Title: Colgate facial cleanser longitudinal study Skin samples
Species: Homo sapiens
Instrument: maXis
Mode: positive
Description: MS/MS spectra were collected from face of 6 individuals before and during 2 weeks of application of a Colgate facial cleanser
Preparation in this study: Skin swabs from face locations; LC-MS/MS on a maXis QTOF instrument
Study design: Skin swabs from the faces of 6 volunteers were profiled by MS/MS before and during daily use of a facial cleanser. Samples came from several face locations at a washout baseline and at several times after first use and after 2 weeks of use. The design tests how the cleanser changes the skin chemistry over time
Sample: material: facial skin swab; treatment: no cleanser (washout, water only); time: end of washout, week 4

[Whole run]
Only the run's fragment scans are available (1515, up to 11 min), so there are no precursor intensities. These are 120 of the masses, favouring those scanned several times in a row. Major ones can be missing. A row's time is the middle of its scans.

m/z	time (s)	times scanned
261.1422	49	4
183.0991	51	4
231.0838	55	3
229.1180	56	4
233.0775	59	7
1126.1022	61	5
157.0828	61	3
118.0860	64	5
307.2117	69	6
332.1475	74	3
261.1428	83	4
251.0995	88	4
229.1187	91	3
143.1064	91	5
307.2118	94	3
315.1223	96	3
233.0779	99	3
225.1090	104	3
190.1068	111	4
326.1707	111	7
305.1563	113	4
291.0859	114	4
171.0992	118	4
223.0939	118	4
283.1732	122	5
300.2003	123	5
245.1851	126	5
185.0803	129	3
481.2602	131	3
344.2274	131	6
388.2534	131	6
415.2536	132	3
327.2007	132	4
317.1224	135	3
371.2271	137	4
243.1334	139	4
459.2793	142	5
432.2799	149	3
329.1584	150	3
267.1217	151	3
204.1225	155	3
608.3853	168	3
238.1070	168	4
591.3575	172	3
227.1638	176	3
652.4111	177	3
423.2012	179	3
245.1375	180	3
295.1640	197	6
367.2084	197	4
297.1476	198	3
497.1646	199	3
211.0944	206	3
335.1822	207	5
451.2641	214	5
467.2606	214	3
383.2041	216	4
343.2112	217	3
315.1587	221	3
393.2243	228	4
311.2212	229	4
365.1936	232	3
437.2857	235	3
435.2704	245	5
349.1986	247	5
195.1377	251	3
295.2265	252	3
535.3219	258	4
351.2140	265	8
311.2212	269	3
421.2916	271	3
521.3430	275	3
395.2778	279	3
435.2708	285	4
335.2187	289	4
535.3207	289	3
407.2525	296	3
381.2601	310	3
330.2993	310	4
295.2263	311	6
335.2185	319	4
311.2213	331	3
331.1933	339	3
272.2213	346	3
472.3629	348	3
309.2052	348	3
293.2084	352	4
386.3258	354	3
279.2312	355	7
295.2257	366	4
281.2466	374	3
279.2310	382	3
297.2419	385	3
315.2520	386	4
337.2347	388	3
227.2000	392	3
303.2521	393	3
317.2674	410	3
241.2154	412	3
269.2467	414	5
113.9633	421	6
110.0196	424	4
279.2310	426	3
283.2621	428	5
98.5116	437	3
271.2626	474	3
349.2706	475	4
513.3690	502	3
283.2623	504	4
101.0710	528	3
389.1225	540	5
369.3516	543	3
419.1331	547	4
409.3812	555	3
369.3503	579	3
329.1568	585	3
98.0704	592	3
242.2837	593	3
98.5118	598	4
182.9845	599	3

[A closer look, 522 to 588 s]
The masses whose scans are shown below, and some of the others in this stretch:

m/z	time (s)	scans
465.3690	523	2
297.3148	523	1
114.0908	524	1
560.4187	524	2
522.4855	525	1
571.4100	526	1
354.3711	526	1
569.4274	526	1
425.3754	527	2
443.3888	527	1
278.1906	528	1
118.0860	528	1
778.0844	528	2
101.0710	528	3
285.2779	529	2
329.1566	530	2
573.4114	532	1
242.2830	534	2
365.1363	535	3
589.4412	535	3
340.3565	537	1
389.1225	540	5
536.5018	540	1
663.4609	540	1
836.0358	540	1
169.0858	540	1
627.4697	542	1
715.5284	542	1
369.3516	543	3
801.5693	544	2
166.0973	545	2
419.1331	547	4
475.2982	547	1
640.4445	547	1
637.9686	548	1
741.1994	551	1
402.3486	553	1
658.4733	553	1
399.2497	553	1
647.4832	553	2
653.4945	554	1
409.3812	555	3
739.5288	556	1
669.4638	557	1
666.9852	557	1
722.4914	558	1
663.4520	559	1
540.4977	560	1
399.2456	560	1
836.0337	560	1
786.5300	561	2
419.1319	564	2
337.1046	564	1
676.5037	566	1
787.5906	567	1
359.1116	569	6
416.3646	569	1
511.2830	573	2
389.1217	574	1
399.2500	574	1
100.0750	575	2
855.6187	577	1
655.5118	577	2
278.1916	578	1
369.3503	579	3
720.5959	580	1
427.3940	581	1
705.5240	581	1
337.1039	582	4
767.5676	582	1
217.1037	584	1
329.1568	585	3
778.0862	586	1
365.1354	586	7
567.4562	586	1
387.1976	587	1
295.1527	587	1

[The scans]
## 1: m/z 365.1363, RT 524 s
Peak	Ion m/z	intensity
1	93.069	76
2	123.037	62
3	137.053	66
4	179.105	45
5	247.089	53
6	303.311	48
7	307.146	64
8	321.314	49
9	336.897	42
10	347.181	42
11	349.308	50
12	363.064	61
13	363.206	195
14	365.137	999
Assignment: Tentative composition C20H22NaO5+. Another ion of the same compound would help confirm this.

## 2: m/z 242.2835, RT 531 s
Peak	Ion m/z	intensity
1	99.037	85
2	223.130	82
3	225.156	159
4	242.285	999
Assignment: Ion formula C16H36N+; adduct and structure open.

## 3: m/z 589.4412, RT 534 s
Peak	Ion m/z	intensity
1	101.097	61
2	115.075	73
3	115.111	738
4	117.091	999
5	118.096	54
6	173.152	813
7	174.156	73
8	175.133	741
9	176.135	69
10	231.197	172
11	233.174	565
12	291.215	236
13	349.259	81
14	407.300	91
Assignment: Low-mass fragments fit 101.097 C6H13O+. Ranked ion formulas (unconfirmed): C31H61N2O8+, score 0.13. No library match.

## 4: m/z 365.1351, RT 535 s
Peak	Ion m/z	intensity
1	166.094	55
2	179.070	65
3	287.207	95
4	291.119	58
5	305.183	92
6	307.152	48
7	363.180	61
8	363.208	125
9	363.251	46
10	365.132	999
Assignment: Tentative composition C20H22NaO5+. A better scan would help confirm this.

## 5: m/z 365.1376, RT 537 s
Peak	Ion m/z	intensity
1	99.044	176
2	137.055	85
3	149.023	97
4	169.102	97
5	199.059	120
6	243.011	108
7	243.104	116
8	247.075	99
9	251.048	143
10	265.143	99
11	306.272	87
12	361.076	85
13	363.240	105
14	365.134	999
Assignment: Tentative composition C20H22NaO5+. A better scan would help confirm this.

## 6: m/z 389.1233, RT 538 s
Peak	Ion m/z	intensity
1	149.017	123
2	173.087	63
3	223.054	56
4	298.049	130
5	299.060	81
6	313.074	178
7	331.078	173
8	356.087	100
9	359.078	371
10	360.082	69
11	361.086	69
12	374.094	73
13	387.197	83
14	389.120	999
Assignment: Ion C20H21O8+, likely [M+H]+ of C20H20O8; structure open.

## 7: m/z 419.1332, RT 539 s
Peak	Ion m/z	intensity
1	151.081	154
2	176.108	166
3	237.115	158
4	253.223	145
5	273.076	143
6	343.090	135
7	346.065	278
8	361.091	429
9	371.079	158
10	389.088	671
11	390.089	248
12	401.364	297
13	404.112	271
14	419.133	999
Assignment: [M+H]+ of C21H22O9; a weak lead is COc1ccc(-c2oc3c(OC)c(OC)c(OC)c(O)c3c(=O)c2OC)cc1OC or something close to it.

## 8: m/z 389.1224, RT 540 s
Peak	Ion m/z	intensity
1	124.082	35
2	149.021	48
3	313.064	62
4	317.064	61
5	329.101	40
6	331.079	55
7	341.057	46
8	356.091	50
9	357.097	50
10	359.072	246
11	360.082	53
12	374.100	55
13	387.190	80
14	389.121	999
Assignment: Ion C20H21O8+, likely [M+H]+ of C20H20O8; structure open. Class: Flavonoids.
Peak formulas, by exact mass: 389.121 precursor; 359.072 C18H15O8+ (loss of C2H6); 357.097 C19H17O7+ (loss of CH4O); 331.079 C17H15O7+ (loss of C3H6O); 329.101 C18H17O6+ (loss of C2H4O2); 317.064 C16H13O7+ (loss of C4H8O)

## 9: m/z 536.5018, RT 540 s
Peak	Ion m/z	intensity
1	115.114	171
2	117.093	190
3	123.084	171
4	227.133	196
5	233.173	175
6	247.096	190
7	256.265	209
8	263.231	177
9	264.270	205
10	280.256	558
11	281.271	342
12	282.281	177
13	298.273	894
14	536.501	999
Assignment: Tentative composition C34H66NO3+.

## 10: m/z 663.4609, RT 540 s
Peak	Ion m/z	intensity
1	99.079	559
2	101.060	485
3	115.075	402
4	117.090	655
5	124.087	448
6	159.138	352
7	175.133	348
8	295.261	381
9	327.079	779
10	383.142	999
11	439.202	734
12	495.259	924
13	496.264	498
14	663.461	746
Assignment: Low-mass fragments fit 159.138 C9H19O2+. Formula: undetermined. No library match.

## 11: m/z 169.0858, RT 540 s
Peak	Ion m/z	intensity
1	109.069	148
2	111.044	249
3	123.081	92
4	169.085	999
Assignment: Tentative composition C9H13O3+. A better scan would help confirm this.
Ranked candidates for C9H12O3 [M+H]+: 2-(3-oxobutyl)cyclopentane-1,3-dione, CC(=O)CCC1C(=O)CCC1=O (0.08); 3-methyl-2-(3-oxobutyl)-2H-furan-5-one, CC(=O)CCC1OC(=O)C=C1C (0.04); 5-(4-oxopentylidene)oxolan-2-one, CC(=O)CCC=C1CCC(=O)O1 (0.03); not listed (0.85)
Peak formulas, by exact mass: 169.085 precursor; 111.044 C6H7O2+ (loss of C3H6O)

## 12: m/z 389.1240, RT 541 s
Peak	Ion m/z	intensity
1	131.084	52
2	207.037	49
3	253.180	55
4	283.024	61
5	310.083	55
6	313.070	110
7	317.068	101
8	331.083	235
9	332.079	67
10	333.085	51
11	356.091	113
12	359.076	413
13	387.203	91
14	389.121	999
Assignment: [M+H]+ of C20H20O8; a weak lead is Artemetin, COc1ccc(-c2oc3cc(OC)c(OC)c(O)c3c(=O)c2OC)cc1OC or something close to it.

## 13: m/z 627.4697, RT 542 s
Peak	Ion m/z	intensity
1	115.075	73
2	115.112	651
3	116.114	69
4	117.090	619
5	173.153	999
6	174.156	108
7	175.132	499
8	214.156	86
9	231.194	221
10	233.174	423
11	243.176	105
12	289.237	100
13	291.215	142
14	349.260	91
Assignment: Tentative composition C32H67O11+.
Peak formulas, by exact mass: 349.260 C18H37O6+; 291.215 C15H31O5+; 289.237 C16H33O4+; 233.174 C12H25O4+; 231.194 C13H27O3+; 175.132 C9H19O3+; 173.153 C10H21O2+; 117.090 C6H13O2+; 115.112 C7H15O+; 115.075 C6H11O2+

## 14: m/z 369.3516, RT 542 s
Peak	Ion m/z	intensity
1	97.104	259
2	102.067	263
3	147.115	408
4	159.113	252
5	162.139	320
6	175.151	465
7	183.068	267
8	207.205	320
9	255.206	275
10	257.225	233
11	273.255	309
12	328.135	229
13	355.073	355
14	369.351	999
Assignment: Tentative composition C27H45+. A better scan would help confirm this. Some main peaks are unassigned, so the spectrum may be mixed.

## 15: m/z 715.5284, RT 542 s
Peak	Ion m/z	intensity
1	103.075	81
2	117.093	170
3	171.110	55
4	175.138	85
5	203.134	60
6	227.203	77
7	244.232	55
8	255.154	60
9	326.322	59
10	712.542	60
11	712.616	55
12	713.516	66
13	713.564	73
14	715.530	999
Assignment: Formula: undetermined. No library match.

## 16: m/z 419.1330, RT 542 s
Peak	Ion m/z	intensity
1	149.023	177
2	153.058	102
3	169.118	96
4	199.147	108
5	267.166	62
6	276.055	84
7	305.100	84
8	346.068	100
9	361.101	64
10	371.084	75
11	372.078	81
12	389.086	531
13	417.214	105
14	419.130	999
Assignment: Ion C21H23O9+, likely [M+H]+ of C21H22O9; structure open. Class: Flavonoids. A better scan would help confirm this.
Peak formulas, by exact mass: 419.130 precursor; 389.086 C19H17O9+ (loss of C2H6); 305.100 C16H17O6+; 199.147 C15H19+; 149.023 C8H5O3+

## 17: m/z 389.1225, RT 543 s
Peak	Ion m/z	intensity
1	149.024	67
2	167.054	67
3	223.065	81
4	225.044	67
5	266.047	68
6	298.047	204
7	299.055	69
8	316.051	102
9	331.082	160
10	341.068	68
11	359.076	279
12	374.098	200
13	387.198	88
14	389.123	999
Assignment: Ion C20H21O8+, likely [M+H]+ of C20H20O8; structure open.

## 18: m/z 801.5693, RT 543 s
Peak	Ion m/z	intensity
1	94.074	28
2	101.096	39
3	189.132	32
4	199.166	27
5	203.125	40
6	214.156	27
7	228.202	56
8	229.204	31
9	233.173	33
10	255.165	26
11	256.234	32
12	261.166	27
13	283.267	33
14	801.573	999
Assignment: Tentative composition C42H82NaO12+. A better scan would help confirm this.

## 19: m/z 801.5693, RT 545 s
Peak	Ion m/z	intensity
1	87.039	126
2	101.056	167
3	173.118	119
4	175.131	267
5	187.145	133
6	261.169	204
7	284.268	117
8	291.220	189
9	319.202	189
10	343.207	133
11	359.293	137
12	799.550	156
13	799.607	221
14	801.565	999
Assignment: Ion C42H82NaO12+, likely [M+Na]+ of C42H82O12; structure open. A better scan would help confirm this.
Ranked candidates for C42H82O12 [M+Na]+: CCCCCCCCCCCC(=O)OCCOCCOCCOCCOCCOCCOCCOCCOCCOC(=O)CCCCCCCCCCC (0.35); not listed (0.65)
Peak formulas, by exact mass: 801.565 precursor; 261.169 C13H25O5+; 175.131 C9H19O3+; 173.118 C9H17O3+

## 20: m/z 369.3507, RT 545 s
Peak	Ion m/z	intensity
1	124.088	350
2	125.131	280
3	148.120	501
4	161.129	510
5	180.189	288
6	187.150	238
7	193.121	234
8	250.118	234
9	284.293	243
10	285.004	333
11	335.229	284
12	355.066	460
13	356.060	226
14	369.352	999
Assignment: Tentative composition C27H45+. A better scan would help confirm this. Some main peaks are unassigned, so the spectrum may be mixed.

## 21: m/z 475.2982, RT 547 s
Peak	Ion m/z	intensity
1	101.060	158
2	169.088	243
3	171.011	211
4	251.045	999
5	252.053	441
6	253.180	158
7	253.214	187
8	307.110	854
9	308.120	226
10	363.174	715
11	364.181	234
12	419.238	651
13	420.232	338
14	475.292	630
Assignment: Tentative composition C28H44O4P+. A better scan would help confirm this.

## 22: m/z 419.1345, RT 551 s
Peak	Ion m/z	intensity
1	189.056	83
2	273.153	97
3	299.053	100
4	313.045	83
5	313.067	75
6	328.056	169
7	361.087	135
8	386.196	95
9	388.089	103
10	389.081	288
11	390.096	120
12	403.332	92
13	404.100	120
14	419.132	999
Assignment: Tentative composition C21H23O9+.

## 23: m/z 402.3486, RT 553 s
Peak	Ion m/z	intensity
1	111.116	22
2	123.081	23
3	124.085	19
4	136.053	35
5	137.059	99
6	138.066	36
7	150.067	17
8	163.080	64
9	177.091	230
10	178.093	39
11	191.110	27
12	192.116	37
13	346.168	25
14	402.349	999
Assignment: Low-mass fragments fit 123.081 C8H11O+, 111.116 C8H15+. Ranked ion formulas (unconfirmed): C23H49NO2P+, score 0.08. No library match.

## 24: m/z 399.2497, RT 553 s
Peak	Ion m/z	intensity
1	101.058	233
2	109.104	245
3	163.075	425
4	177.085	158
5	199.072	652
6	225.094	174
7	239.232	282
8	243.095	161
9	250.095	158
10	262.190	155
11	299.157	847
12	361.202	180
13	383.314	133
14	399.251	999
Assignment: Tentative composition C18H40O7P+.

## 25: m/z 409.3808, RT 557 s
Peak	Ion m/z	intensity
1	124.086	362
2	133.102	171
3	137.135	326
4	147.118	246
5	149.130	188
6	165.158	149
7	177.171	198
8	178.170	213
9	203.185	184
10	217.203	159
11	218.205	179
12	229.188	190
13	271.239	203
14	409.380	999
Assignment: Tentative composition C30H49+. A better scan would help confirm this. Some main peaks are unassigned, so the spectrum may be mixed.

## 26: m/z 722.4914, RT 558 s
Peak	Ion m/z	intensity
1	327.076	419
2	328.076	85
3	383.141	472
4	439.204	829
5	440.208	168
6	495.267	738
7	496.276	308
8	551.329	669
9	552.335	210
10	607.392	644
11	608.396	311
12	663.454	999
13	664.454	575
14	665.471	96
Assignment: Tentative composition C44H69NO5P+.
Peak formulas, by exact mass: 665.471 C42H66O4P+ (loss of C2H3NO); 663.454 C42H64O4P+ (loss of C2H5NO); 551.329 C34H48O4P+; 495.267 C30H40O4P+; 439.204 C26H32O4P+; 327.076 C18H16O4P+

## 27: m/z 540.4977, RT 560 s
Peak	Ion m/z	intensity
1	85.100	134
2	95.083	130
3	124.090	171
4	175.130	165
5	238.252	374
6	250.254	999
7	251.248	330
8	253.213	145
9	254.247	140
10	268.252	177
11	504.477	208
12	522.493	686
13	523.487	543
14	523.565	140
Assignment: Ion formula C33H66NO4+; adduct and structure open.

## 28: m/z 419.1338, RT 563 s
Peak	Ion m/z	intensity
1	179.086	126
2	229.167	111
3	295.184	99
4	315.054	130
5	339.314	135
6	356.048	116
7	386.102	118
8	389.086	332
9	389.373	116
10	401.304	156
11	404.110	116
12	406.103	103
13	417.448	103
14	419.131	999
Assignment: Tentative composition C21H23O9+.

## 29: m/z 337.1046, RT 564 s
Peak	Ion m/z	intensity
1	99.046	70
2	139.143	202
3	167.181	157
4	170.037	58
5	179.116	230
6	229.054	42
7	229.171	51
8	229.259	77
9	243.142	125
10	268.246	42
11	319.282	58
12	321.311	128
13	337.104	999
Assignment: Tentative composition C18H18NaO5+. A better scan would help confirm this.

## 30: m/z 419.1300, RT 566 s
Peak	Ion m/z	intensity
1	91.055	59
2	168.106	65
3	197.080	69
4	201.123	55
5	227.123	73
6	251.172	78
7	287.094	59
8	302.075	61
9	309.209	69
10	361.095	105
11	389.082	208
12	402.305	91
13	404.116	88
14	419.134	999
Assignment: Tentative composition C21H23O9+. A better scan would help confirm this.

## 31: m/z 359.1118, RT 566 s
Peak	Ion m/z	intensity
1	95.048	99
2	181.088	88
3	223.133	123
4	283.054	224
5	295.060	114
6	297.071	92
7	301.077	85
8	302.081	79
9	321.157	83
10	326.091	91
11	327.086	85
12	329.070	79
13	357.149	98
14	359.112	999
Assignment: Tentative composition C19H19O7+.

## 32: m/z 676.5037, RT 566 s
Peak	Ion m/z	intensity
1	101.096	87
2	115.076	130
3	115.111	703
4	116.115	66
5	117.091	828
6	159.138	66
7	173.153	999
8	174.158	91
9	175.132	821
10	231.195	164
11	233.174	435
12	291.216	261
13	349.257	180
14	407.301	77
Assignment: Low-mass fragments fit 159.138 C9H19O2+, 115.076 C6H11O2+. Formula: undetermined. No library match.

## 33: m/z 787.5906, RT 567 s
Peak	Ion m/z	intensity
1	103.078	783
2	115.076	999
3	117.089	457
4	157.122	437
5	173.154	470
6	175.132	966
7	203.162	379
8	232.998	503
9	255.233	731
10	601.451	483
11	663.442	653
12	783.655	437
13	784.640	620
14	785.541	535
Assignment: Low-mass fragments fit 173.154 C10H21O2+, 115.076 C6H11O2+. Formula: undetermined. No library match.

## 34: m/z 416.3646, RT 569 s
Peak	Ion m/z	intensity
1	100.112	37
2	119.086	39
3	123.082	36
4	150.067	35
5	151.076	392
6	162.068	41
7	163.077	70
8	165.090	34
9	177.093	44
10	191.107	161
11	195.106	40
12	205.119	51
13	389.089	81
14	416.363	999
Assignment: Low-mass fragments fit 119.086 C9H11+, 100.112 C6H14N+. Formula: undetermined. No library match.

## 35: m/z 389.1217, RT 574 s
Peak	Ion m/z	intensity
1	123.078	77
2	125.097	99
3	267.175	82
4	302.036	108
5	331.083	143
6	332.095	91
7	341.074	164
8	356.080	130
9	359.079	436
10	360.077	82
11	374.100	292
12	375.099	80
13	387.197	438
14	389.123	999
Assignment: Tentative composition C20H21O8+.

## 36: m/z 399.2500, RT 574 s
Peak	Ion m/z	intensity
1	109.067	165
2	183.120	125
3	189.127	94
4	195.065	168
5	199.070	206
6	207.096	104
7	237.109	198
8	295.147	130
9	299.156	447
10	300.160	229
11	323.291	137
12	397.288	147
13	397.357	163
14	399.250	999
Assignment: Ion formula C18H40O7P+; adduct and structure open. A better scan would help confirm this. Some main peaks are unassigned, so the spectrum may be mixed.

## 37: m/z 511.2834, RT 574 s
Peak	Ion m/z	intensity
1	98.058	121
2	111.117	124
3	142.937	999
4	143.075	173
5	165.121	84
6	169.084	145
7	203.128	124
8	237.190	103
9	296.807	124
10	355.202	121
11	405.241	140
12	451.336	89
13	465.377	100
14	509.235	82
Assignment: Low-mass fragments fit 165.121 C6H17N2O3+, 111.117 C8H15+. Formula: undetermined. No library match.

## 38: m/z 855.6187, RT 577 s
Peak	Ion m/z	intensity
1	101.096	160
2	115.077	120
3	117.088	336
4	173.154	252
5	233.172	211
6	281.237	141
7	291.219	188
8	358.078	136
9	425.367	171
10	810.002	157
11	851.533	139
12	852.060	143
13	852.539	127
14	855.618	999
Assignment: Low-mass fragments fit 173.154 C10H21O2+, 101.096 C6H13O+. Formula: undetermined. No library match.

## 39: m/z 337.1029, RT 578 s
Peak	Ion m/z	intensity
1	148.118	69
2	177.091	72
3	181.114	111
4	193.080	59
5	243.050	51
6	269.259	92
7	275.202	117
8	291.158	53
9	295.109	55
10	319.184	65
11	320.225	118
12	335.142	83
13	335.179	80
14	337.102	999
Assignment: Tentative composition C18H18NaO5+. A better scan would help confirm this.

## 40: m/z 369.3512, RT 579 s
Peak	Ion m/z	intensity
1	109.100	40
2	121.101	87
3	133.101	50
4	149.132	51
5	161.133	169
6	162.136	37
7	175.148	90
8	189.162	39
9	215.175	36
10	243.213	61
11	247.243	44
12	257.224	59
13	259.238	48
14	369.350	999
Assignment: Ion formula C27H45+; adduct and structure open.

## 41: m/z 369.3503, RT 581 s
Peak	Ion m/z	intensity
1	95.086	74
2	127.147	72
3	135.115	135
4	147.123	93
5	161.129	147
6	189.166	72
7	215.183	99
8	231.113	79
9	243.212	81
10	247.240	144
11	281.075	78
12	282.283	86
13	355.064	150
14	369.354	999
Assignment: Low-mass fragments fit 147.123 C5H15N4O+, 127.147 C9H19+, 95.086 C7H11+. Formula: undetermined. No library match.

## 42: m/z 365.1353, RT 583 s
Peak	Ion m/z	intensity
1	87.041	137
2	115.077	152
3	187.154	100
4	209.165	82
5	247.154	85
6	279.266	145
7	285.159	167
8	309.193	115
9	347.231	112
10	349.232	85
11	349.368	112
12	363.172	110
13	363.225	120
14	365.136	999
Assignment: Tentative composition C20H22NaO5+. Another ion of the same compound would help confirm this.

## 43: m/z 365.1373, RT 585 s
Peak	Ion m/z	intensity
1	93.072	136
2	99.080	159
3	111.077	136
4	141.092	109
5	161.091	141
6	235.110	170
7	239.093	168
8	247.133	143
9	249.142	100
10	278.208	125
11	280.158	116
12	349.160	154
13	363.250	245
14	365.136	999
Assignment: Tentative composition C20H22NaO5+. Another ion of the same compound would help confirm this.

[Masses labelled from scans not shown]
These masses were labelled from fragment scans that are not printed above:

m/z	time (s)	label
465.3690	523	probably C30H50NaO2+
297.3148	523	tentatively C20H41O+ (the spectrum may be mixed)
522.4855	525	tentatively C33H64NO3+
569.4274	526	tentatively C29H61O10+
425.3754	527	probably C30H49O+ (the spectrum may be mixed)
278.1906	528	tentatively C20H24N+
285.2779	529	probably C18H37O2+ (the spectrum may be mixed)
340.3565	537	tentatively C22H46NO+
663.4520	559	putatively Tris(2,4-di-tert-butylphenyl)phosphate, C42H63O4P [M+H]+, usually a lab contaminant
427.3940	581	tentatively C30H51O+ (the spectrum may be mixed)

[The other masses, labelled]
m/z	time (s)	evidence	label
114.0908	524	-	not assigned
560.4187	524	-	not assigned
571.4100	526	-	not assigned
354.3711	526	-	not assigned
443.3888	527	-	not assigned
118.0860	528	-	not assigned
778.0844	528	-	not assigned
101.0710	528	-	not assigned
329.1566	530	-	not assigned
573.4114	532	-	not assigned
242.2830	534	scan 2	probably C16H36N+
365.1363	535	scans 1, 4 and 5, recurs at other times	tentatively C20H22NaO5+ (perhaps background, or a peak's tail)
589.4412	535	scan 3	not assigned
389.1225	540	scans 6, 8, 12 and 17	tentatively Artemetin or an isomer, C20H20O8 [M+H]+
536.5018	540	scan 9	tentatively C34H66NO3+
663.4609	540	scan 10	not assigned
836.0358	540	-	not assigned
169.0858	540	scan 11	tentatively C9H13O3+
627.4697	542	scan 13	tentatively C32H67O11+
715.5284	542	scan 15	not assigned
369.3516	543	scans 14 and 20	tentatively C27H45+ (the spectrum may be mixed)
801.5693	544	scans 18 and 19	probably C42H82O12 [M+Na]+
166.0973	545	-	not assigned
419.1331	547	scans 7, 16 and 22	tentatively COc1ccc(-c2oc3c(OC)c(OC)c(OC)c(O)c3c(=O)c2OC)cc1OC or an isomer, C21H22O9 [M+H]+
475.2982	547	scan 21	tentatively C28H44O4P+
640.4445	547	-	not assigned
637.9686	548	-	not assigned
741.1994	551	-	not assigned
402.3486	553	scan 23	not assigned
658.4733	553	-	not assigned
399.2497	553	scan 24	tentatively C18H40O7P+
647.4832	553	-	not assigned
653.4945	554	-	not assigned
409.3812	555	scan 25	tentatively C30H49+ (the spectrum may be mixed)
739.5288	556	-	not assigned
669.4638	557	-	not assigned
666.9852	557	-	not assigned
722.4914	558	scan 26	tentatively C44H69NO5P+
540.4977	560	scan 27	probably C33H66NO4+
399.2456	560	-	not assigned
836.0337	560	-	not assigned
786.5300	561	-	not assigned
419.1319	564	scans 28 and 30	tentatively C21H23O9+
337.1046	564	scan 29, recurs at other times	tentatively C18H18NaO5+ (perhaps background, or a peak's tail)
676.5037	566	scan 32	not assigned
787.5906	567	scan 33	not assigned
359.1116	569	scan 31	tentatively C19H19O7+
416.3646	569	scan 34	not assigned
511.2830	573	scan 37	not assigned
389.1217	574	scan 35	tentatively C20H21O8+
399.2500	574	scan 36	probably C18H40O7P+ (the spectrum may be mixed)
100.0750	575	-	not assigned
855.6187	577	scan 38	not assigned
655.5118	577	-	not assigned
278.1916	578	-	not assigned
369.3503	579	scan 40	probably C27H45+
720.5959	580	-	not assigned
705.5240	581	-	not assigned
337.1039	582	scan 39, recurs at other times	tentatively C18H18NaO5+ (perhaps background, or a peak's tail)
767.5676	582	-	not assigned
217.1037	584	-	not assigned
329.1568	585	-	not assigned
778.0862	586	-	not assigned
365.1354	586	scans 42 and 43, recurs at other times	tentatively C20H22NaO5+ (perhaps background, or a peak's tail)
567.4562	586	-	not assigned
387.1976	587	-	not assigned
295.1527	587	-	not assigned